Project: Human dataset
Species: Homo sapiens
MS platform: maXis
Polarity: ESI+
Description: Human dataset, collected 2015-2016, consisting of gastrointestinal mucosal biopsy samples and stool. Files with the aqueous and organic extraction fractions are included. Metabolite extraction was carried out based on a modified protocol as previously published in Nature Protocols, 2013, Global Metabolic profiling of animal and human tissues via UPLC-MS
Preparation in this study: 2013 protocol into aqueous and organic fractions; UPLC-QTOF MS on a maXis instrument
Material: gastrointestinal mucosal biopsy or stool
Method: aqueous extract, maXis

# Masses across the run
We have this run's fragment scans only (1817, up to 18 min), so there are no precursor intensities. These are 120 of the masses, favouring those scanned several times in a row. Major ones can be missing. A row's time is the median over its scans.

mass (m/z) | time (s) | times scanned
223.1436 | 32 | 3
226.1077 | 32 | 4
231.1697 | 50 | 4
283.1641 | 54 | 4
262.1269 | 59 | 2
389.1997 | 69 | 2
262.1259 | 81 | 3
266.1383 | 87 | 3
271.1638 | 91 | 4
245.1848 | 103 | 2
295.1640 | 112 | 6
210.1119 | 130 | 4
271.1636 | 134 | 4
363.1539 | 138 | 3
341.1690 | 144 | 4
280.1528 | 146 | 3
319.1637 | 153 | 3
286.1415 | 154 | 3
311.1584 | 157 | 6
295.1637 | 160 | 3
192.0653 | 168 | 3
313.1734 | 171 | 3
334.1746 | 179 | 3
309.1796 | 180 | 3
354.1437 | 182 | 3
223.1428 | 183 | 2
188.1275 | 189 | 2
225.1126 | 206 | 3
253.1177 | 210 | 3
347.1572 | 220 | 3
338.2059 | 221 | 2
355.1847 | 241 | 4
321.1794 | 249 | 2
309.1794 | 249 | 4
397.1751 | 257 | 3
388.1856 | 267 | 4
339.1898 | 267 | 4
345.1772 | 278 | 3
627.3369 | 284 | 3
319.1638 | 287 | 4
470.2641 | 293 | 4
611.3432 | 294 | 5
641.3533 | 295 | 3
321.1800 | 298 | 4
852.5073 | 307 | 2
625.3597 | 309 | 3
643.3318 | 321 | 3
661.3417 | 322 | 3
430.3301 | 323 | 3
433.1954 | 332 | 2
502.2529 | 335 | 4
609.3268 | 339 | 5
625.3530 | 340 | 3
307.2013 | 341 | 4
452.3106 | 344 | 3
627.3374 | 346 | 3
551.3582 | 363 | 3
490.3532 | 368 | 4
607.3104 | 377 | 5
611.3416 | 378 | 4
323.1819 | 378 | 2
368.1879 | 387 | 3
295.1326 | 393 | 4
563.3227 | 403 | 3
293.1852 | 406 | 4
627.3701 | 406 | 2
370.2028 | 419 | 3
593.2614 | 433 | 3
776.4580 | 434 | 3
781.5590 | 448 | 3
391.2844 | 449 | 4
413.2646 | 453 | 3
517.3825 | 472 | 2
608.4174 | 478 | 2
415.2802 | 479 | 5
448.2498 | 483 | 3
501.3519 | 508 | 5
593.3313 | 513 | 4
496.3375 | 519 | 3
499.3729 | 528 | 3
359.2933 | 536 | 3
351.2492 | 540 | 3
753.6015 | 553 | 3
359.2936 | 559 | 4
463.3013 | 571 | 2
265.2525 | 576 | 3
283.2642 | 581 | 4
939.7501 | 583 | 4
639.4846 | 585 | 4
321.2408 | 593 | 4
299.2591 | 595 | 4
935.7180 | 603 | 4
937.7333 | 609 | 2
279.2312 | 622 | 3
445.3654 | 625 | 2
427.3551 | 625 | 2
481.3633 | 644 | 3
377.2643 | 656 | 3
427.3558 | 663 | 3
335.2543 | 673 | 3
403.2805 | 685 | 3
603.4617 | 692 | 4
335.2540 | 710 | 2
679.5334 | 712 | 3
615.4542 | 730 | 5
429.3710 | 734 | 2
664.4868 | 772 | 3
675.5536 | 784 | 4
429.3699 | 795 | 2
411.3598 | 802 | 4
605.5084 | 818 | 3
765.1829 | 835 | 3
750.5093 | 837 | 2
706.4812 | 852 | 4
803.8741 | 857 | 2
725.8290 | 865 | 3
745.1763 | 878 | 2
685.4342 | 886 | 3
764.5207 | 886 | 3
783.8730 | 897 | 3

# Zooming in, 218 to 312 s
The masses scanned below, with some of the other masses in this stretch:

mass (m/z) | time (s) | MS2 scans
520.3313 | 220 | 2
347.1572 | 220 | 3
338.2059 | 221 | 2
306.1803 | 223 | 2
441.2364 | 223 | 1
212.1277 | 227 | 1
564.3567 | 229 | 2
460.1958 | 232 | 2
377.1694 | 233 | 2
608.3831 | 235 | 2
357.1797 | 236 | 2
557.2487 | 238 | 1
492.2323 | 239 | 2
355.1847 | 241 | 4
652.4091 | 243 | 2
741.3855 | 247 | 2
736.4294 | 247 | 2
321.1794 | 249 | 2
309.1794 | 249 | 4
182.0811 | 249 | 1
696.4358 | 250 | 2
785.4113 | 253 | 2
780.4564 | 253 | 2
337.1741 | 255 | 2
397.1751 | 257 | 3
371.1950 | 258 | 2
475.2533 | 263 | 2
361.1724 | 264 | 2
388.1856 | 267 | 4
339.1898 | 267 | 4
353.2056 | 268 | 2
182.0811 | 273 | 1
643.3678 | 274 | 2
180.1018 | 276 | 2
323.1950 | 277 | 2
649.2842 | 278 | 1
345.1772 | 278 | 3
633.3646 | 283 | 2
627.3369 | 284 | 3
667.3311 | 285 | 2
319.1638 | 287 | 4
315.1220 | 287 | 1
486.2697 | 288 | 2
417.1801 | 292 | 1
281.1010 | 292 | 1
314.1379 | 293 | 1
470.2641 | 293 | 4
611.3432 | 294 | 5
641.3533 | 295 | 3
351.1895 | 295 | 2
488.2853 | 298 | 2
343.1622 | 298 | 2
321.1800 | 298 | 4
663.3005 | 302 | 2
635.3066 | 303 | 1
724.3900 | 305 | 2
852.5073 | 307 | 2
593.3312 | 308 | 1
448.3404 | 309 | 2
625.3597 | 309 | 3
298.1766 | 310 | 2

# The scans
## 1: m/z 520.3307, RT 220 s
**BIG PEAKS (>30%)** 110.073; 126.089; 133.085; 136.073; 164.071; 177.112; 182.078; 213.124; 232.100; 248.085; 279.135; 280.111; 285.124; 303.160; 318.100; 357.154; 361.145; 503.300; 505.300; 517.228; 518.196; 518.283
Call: Ion formula probably C22H50NO12+. Some main peaks are unassigned, so the spectrum may be mixed.

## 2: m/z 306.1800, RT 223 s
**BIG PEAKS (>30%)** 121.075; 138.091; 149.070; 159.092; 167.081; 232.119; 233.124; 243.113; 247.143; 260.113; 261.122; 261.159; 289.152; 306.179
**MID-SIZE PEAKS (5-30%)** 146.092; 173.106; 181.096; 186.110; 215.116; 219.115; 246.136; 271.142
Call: Ion formula probably C16H24N3O3+. A better scan would help confirm this. Estimated probability 0.84.
Peak assignments:
- 121.075: C7H9N2+
- 138.091: C8H12NO+
- 146.092: C5H12N3O2+
- 149.070: C8H9N2O+
- 159.092: C10H11N2+
- 167.081: C8H11N2O2+
- 173.106: C11H13N2+
- 232.119: C13H16N2O2+•
- 243.113: C14H15N2O2+
- 246.136: C14H18N2O2+•
- 247.143: C14H19N2O2+ (C2H5NO lost)
- 261.122: C14H17N2O3+ (C2H7N lost)
- 261.159: C15H21N2O2+ (CH3NO lost)
- 306.179: C16H24N3O3+ (precursor)
Chance of each structure for C16H20N2O3 [M+NH4]+:
- 2-[2-[2-(2-aminophenoxy)ethoxy]ethoxy]aniline, Nc1ccccc1OCCOCCOc1ccccc1N, p=0.10
- not listed, p=0.90

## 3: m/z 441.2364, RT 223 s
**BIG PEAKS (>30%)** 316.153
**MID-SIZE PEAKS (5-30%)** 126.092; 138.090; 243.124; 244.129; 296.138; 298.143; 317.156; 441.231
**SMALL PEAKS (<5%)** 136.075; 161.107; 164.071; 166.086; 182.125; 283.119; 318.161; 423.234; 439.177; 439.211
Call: Ion formula probably C25H33N2O5+. Estimated probability 0.68.
Peak assignments:
- 126.092: C7H12NO+
- 136.075: C8H10NO+
- 138.090: C8H12NO+
- 161.107: C10H13N2+
- 164.071: C9H10NO2+
- 166.086: C9H12NO2+
- 243.124: C12H19O5+
- 298.143: C18H20NO3+
- 316.153: C18H22NO4+

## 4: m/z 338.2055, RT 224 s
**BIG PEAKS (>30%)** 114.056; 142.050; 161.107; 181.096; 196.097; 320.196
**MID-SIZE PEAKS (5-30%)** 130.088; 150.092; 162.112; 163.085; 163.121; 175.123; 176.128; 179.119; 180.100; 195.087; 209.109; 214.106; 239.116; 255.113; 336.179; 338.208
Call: Neutral losses: H2O to 320.196. Formula candidates: C17H28N3O4+, score 0.64. If right, neutral C17H27N3O4, [M+H]+. Assuming C17H28N3O4+: peaks explained: 320.196 C17H26N3O3+, 239.116 C15H15N2O+, 214.106 C10H16NO4+, 196.097 C10H14NO3+, 181.096 C9H13N2O2+, 175.123 C11H15N2+, 161.107 C10H13N2+, 150.092 C9H12NO+, 142.050 C6H8NO3+, 114.056 C5H8NO2+. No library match.

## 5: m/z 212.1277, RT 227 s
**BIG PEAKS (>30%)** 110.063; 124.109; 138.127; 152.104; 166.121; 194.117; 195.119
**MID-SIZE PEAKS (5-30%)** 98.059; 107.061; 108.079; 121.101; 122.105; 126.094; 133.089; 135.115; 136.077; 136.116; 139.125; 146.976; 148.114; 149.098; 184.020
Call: C11H18NO3+; most likely C11H17NO3 as [M+H]+. No structure assigned. Some main peaks are unassigned, so the spectrum may be mixed.

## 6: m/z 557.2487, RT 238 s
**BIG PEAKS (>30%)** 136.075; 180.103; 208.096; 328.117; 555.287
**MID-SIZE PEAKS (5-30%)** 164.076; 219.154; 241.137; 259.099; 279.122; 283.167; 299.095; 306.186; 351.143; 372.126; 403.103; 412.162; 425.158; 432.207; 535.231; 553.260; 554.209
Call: No formula scored well. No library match.

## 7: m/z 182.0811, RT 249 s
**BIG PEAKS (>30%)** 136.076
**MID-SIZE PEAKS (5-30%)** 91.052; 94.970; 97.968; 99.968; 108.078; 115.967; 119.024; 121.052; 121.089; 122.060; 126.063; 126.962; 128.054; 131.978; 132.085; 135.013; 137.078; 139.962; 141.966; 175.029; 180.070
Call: Ion formula C9H12NO3+; adduct and structure open. May be an in-source fragment. Estimated probability 1.00.
Peak assignments:
- 121.089: C8H11N+•
- 122.060: C7H8NO+ (C2H4O2 lost)
- 136.076: C8H10NO+ (CH2O2 lost)

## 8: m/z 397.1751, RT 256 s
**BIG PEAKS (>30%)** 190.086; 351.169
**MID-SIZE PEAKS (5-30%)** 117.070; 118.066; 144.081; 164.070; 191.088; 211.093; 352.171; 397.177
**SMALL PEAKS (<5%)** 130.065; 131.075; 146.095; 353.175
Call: [M+H]+ of C22H24N2O5. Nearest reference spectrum Benazeprilat, O=C(O)CN1C(=O)C(NC(CCc2ccccc2)C(=O)O)CCc2ccccc21; the fit is partial, so an isomer is as likely. (Organic acids and derivatives / Carboxylic acids and derivatives).
Peak assignments:
- 117.070: C9H9+
- 118.066: C8H8N+
- 130.065: C9H8N+
- 144.081: C10H10N+
- 146.095: C10H12N+
- 164.070: C9H10NO2+
- 190.086: C11H12NO2+
- 351.169: C21H23N2O3+ (CH2O2 lost)
- 397.177: C22H25N2O5+ (precursor)

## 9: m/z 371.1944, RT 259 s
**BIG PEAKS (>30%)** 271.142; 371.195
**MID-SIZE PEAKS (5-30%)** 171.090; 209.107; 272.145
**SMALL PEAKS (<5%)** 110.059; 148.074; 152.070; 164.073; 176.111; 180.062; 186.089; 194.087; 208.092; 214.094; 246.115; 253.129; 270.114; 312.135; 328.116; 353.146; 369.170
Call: C21H27N2O4+; most likely C21H26N2O4 as [M+H]+. No structure assigned. A better scan would help confirm this. Estimated probability 0.80.
Peak assignments:
- 110.059: C6H8NO+
- 152.070: C8H10NO2+
- 209.107: C14H13N2+
- 270.114: C16H16NO3+
- 271.142: C16H19N2O2+
- 371.195: C21H27N2O4+ (precursor)

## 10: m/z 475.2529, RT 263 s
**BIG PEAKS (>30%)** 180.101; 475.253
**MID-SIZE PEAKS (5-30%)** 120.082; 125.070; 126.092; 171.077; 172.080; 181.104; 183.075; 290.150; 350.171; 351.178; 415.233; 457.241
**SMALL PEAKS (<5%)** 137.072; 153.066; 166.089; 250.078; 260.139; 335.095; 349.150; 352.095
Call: Neutral losses: C2H4O2 to 415.233. Fragments with one fitting formula: 126.092 C7H12NO+, 120.082 C8H10N+. No formula scored well. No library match.

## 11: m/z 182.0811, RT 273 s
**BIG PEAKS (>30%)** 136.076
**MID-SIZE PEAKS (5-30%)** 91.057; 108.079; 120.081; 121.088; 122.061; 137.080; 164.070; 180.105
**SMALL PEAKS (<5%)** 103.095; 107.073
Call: C9H12NO3+; most likely C9H11NO3 as [M+H]+. No structure assigned. Estimated probability 0.94.
Peak assignments:
- 120.081: C8H10N+ (CH2O3 lost)
- 121.088: C8H11N+•
- 122.061: C7H8NO+ (C2H4O2 lost)
- 136.076: C8H10NO+ (CH2O2 lost)
- 164.070: C9H10NO2+ (H2O lost)

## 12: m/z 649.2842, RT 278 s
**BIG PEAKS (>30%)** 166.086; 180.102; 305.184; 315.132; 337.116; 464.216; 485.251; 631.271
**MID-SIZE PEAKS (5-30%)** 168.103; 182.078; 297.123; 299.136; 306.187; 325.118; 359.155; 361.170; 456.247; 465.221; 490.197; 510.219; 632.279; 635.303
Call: C34H41N4O9+; most likely C34H40N4O9 as [M+H]+. No structure assigned. Estimated probability 0.96. Likely class: Tetrapyrroles and derivatives.
Peak assignments:
- 166.086: C9H12NO2+
- 168.103: C9H14NO2+
- 180.102: C10H14NO2+
- 297.123: C17H17N2O3+
- 305.184: C17H25N2O3+
- 315.132: C17H19N2O4+
- 325.118: C18H17N2O4+
- 337.116: C19H17N2O4+
- 359.155: C14H23N4O7+
- 464.216: C26H30N3O5+
- 465.221: C23H33N2O8+
- 490.197: C27H28N3O6+
Chance of each structure for C34H40N4O9 [M+H]+:
- CC1=C(CCO)C(=O)NC1Cc1[nH]c(C2c3[nH]c(Cc4[nH]c(C=O)c(C)c4CCO)c(C)c3C(=O)C2C(=O)O)c(CCC(=O)O)c1C (in silico), p=0.12
- not listed, p=0.88

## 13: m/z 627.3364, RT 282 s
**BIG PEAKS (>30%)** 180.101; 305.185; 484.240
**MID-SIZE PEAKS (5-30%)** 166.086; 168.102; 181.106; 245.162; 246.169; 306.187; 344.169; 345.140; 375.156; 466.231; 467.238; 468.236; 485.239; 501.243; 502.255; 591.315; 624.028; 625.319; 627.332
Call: C33H47N4O8+; most likely C33H46N4O8 as [M+H]+. No structure assigned. Estimated probability 0.94. Likely class: Tetrapyrroles and derivatives.
Peak assignments:
- 166.086: C9H12NO2+
- 168.102: C9H14NO2+
- 180.101: C10H14NO2+
- 245.162: C10H21N4O3+
- 246.169: C12H24NO4+
- 305.185: C17H25N2O3+
- 344.169: C16H26NO7+
- 345.140: C13H21N4O7+
- 375.156: C19H23N2O6+
- 467.238: C23H35N2O8+
- 485.239: C25H33N4O6+
- 502.255: C26H36N3O7+
- 591.315: C33H43N4O6+ (2 H2O lost)
- 627.332: C33H47N4O8+ (precursor)

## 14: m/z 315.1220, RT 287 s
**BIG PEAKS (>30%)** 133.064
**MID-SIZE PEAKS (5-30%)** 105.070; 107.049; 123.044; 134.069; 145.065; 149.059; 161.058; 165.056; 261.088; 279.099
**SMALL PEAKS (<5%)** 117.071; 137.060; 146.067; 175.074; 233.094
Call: C18H19O5+; most likely C18H18O5 as [M+H]+. No structure assigned. Estimated probability 0.91. Likely class: Furanoid lignans.
Peak assignments:
- 105.070: C8H9+
- 107.049: C7H7O+
- 117.071: C9H9+
- 123.044: C7H7O2+
- 133.064: C9H9O+
- 137.060: C8H9O2+
- 145.065: C10H9O+
- 149.059: C9H9O2+
- 175.074: C11H11O2+
Chance of each structure for C18H18O5 [M+H]+:
- 5-Hydroxyenterolactone, O=C1OCC(Cc2cccc(O)c2)C1Cc1cc(O)cc(O)c1, p=0.21
- 4'-Hydroxyenterolactone, O=C1OCC(Cc2ccc(O)c(O)c2)C1Cc1cccc(O)c1, p=0.10
- 4-Hydroxyenterolactone, O=C1OCC(Cc2cccc(O)c2)C1Cc1ccc(O)c(O)c1, p=0.08
- 2-Hydroxyenterolactone, O=C1OCC(Cc2cccc(O)c2)C1Cc1cccc(O)c1O, p=0.04
- 6-Hydroxyenterolactone, O=C1OCC(Cc2cccc(O)c2)C1Cc1cc(O)ccc1O, p=0.04
- not listed, p=0.53

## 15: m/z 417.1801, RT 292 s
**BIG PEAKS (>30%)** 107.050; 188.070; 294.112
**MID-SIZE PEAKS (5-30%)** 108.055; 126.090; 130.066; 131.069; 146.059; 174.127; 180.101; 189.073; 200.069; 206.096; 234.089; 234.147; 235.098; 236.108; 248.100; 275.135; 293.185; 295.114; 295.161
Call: C25H25N2O4+; most likely C25H24N2O4 as [M+H]+. No structure assigned. Estimated probability 0.95.
Peak assignments:
- 107.050: C7H7O+
- 146.059: C9H8NO+
- 174.127: C12H16N+
- 180.101: C10H14NO2+
- 188.070: C11H10NO2+
- 200.069: C12H10NO2+
- 206.096: C15H12N+
- 234.089: C13H14O4+•
- 236.108: C16H14NO+
- 294.112: C18H16NO3+

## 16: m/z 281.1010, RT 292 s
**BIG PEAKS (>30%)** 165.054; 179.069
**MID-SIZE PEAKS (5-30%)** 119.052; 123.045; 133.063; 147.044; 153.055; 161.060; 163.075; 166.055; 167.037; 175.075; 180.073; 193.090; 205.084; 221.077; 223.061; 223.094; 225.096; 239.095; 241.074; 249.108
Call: C14H17O6+; most likely C14H16O6 as [M+H]+. No structure assigned. Estimated probability 0.81.
Peak assignments:
- 123.045: C7H7O2+
- 147.044: C9H7O2+
- 153.055: C8H9O3+
- 161.060: C10H9O2+
- 163.075: C10H11O2+
- 165.054: C9H9O3+
- 175.075: C11H11O2+
- 179.069: C10H11O3+
- 223.061: C11H11O5+ (C3H6O lost)

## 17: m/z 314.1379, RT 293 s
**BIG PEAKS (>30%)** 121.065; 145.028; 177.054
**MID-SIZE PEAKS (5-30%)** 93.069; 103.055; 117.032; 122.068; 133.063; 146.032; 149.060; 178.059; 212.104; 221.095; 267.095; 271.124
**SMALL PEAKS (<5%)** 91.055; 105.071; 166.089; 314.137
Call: Level 3: C18H19NO4 | [M+H]+ | feruloyltyramine or isomer | c1cc(O)ccc1CCNC(=O)C=Cc1ccc(O)c(OC)c1. Compound class: Benzenoids > Phenols.
Peak assignments:
- 91.055: C7H7+
- 93.069: C7H9+
- 103.055: C8H7+
- 117.032: C8H5O+
- 121.065: C8H9O+
- 145.028: C9H5O2+
- 149.060: C9H9O2+
- 177.054: C10H9O3+
- 314.137: C18H20NO4+ (precursor)

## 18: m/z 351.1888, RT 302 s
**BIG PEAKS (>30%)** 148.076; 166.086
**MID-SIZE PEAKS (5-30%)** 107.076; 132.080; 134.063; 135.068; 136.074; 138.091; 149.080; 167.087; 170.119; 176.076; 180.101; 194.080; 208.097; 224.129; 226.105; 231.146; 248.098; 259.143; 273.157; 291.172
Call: Ion formula probably C18H27N2O5+. Estimated probability 0.64.
Peak assignments:
- 132.080: C9H10N+
- 138.091: C8H12NO+
- 148.076: C9H10NO+
- 166.086: C9H12NO2+
- 180.101: C10H14NO2+
- 194.080: C10H12NO3+
- 208.097: C11H14NO3+
- 224.129: C12H18NO3+
- 259.143: C15H19N2O2+ (C3H8O3 lost)
- 291.172: C16H23N2O3+ (C2H4O2 lost)

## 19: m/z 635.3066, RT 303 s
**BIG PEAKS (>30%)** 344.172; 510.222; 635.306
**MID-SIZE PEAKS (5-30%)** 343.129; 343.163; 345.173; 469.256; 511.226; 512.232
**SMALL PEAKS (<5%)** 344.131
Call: C34H43N4O8+; most likely C34H42N4O8 as [M+H]+. No structure assigned. Estimated probability 0.97. Likely class: Tetrapyrroles and derivatives.
Peak assignments:
- 343.129: C18H19N2O5+
- 344.172: C16H26NO7+
- 510.222: C27H32N3O7+

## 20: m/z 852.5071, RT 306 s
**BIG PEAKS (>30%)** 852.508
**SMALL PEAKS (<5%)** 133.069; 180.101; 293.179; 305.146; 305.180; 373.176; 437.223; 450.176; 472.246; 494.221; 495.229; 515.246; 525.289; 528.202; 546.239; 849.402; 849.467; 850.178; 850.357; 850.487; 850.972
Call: Ion formula probably C45H74NO14+.

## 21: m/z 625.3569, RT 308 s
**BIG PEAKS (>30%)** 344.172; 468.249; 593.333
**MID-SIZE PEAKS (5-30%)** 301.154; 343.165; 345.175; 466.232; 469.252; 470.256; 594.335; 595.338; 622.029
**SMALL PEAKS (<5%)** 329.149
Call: C34H49N4O7+; most likely C34H48N4O7 as [M+H]+. No structure assigned. Estimated probability 0.94. Likely class: Tetrapyrroles and derivatives.
Peak assignments:
- 301.154: C17H21N2O3+
- 329.149: C18H21N2O4+
- 343.165: C19H23N2O4+
- 466.232: C26H32N3O5+
- 468.249: C26H34N3O5+
- 593.333: C33H45N4O6+ (CH4O lost)

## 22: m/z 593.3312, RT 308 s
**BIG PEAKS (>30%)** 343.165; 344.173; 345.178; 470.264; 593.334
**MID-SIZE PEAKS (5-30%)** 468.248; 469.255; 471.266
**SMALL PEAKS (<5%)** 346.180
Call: C33H45N4O6+; most likely C33H44N4O6 as [M+H]+. No structure assigned. Estimated probability 0.97. Likely class: Tetrapyrroles and derivatives.
Peak assignments:
- 343.165: C19H23N2O4+
- 468.248: C26H34N3O5+
- 469.255: C26H35N3O5+•
- 470.264: C26H36N3O5+
- 593.334: C33H45N4O6+ (precursor)

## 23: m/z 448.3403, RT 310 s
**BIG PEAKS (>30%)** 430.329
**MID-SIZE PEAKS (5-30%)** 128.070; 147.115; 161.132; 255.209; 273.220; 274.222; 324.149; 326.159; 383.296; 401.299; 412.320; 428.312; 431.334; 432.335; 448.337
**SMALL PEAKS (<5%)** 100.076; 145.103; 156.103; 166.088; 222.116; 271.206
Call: Ion formula C27H46NO4+; adduct and structure open. Estimated probability 1.00. Likely class: Steroids and steroid derivatives.
Peak assignments:
- 100.076: C5H10NO+
- 128.070: C6H10NO2+
- 161.132: C12H17+
- 255.209: C19H27+
- 271.206: C19H27O+
- 273.220: C19H29O+
- 383.296: C26H39O2+
- 412.320: C27H42NO2+ (2 H2O lost)
- 430.329: C27H44NO3+ (H2O lost)
- 448.337: C27H46NO4+ (precursor)

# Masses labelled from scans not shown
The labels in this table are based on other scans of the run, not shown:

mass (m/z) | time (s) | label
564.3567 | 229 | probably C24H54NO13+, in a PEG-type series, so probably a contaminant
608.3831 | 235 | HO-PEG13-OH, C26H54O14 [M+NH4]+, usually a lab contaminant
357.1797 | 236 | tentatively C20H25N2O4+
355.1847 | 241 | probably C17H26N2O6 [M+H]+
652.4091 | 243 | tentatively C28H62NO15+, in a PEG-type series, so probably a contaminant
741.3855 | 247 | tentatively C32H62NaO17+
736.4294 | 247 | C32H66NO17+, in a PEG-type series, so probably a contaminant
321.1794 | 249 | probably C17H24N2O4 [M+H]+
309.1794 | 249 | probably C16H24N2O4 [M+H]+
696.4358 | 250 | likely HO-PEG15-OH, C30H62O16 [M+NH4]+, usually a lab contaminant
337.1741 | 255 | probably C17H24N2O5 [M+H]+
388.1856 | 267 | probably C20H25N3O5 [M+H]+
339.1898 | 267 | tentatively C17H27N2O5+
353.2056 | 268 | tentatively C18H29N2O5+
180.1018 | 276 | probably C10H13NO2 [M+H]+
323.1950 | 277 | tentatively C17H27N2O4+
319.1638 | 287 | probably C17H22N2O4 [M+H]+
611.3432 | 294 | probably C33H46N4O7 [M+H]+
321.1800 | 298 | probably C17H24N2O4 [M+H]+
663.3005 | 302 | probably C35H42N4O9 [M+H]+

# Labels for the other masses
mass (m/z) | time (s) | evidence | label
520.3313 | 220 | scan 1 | tentatively C22H50NO12+ (the spectrum may be mixed), in a PEG-type series, so probably a contaminant
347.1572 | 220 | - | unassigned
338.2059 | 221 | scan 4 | unassigned
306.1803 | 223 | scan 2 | tentatively C16H24N3O3+
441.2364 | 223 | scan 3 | tentatively C25H33N2O5+
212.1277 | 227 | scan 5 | probably C11H17NO3 [M+H]+ (the spectrum may be mixed)
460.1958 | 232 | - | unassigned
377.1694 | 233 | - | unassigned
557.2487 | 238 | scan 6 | unassigned
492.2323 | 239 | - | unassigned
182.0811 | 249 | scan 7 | C9H12NO3+
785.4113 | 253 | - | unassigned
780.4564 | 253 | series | probably an ethoxylated polymer, one of a series with steps of C2H4O
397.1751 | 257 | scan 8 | tentatively Benazeprilat or an isomer, C22H24N2O5 [M+H]+
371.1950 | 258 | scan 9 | probably C21H26N2O4 [M+H]+
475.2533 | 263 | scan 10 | unassigned
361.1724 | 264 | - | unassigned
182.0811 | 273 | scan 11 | probably C9H11NO3 [M+H]+
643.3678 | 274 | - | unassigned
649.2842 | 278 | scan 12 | probably C34H40N4O9 [M+H]+
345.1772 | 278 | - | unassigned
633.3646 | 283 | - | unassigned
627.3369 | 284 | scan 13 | probably C33H46N4O8 [M+H]+
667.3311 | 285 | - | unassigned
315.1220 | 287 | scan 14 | probably C18H18O5 [M+H]+
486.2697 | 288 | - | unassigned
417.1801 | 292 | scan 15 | probably C25H24N2O4 [M+H]+
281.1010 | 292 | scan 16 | probably C14H16O6 [M+H]+
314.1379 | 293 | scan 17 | tentatively feruloyltyramine or an isomer, C18H19NO4 [M+H]+
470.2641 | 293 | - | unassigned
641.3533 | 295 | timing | probably [2M+H]+ of the molecule that gives 321.1800 (C17H24N2O4)
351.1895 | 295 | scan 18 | tentatively C18H27N2O5+
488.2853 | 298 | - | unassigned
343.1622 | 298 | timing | probably [M+Na]+ of the molecule that gives 321.1800 (C17H24N2O4)
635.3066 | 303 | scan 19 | probably C34H42N4O8 [M+H]+
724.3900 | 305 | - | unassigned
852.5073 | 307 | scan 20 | tentatively C45H74NO14+
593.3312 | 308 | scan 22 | probably C33H44N4O6 [M+H]+
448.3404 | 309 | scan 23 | C27H46NO4+
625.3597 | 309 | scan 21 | probably C34H48N4O7 [M+H]+
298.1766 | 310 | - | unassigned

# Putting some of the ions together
- At 298 s, 3 masses probably come from one molecule, C17H24N2O4: 321.1800 [M+H]+, 343.1622 [M+Na]+ and 641.3533 [2M+H]+.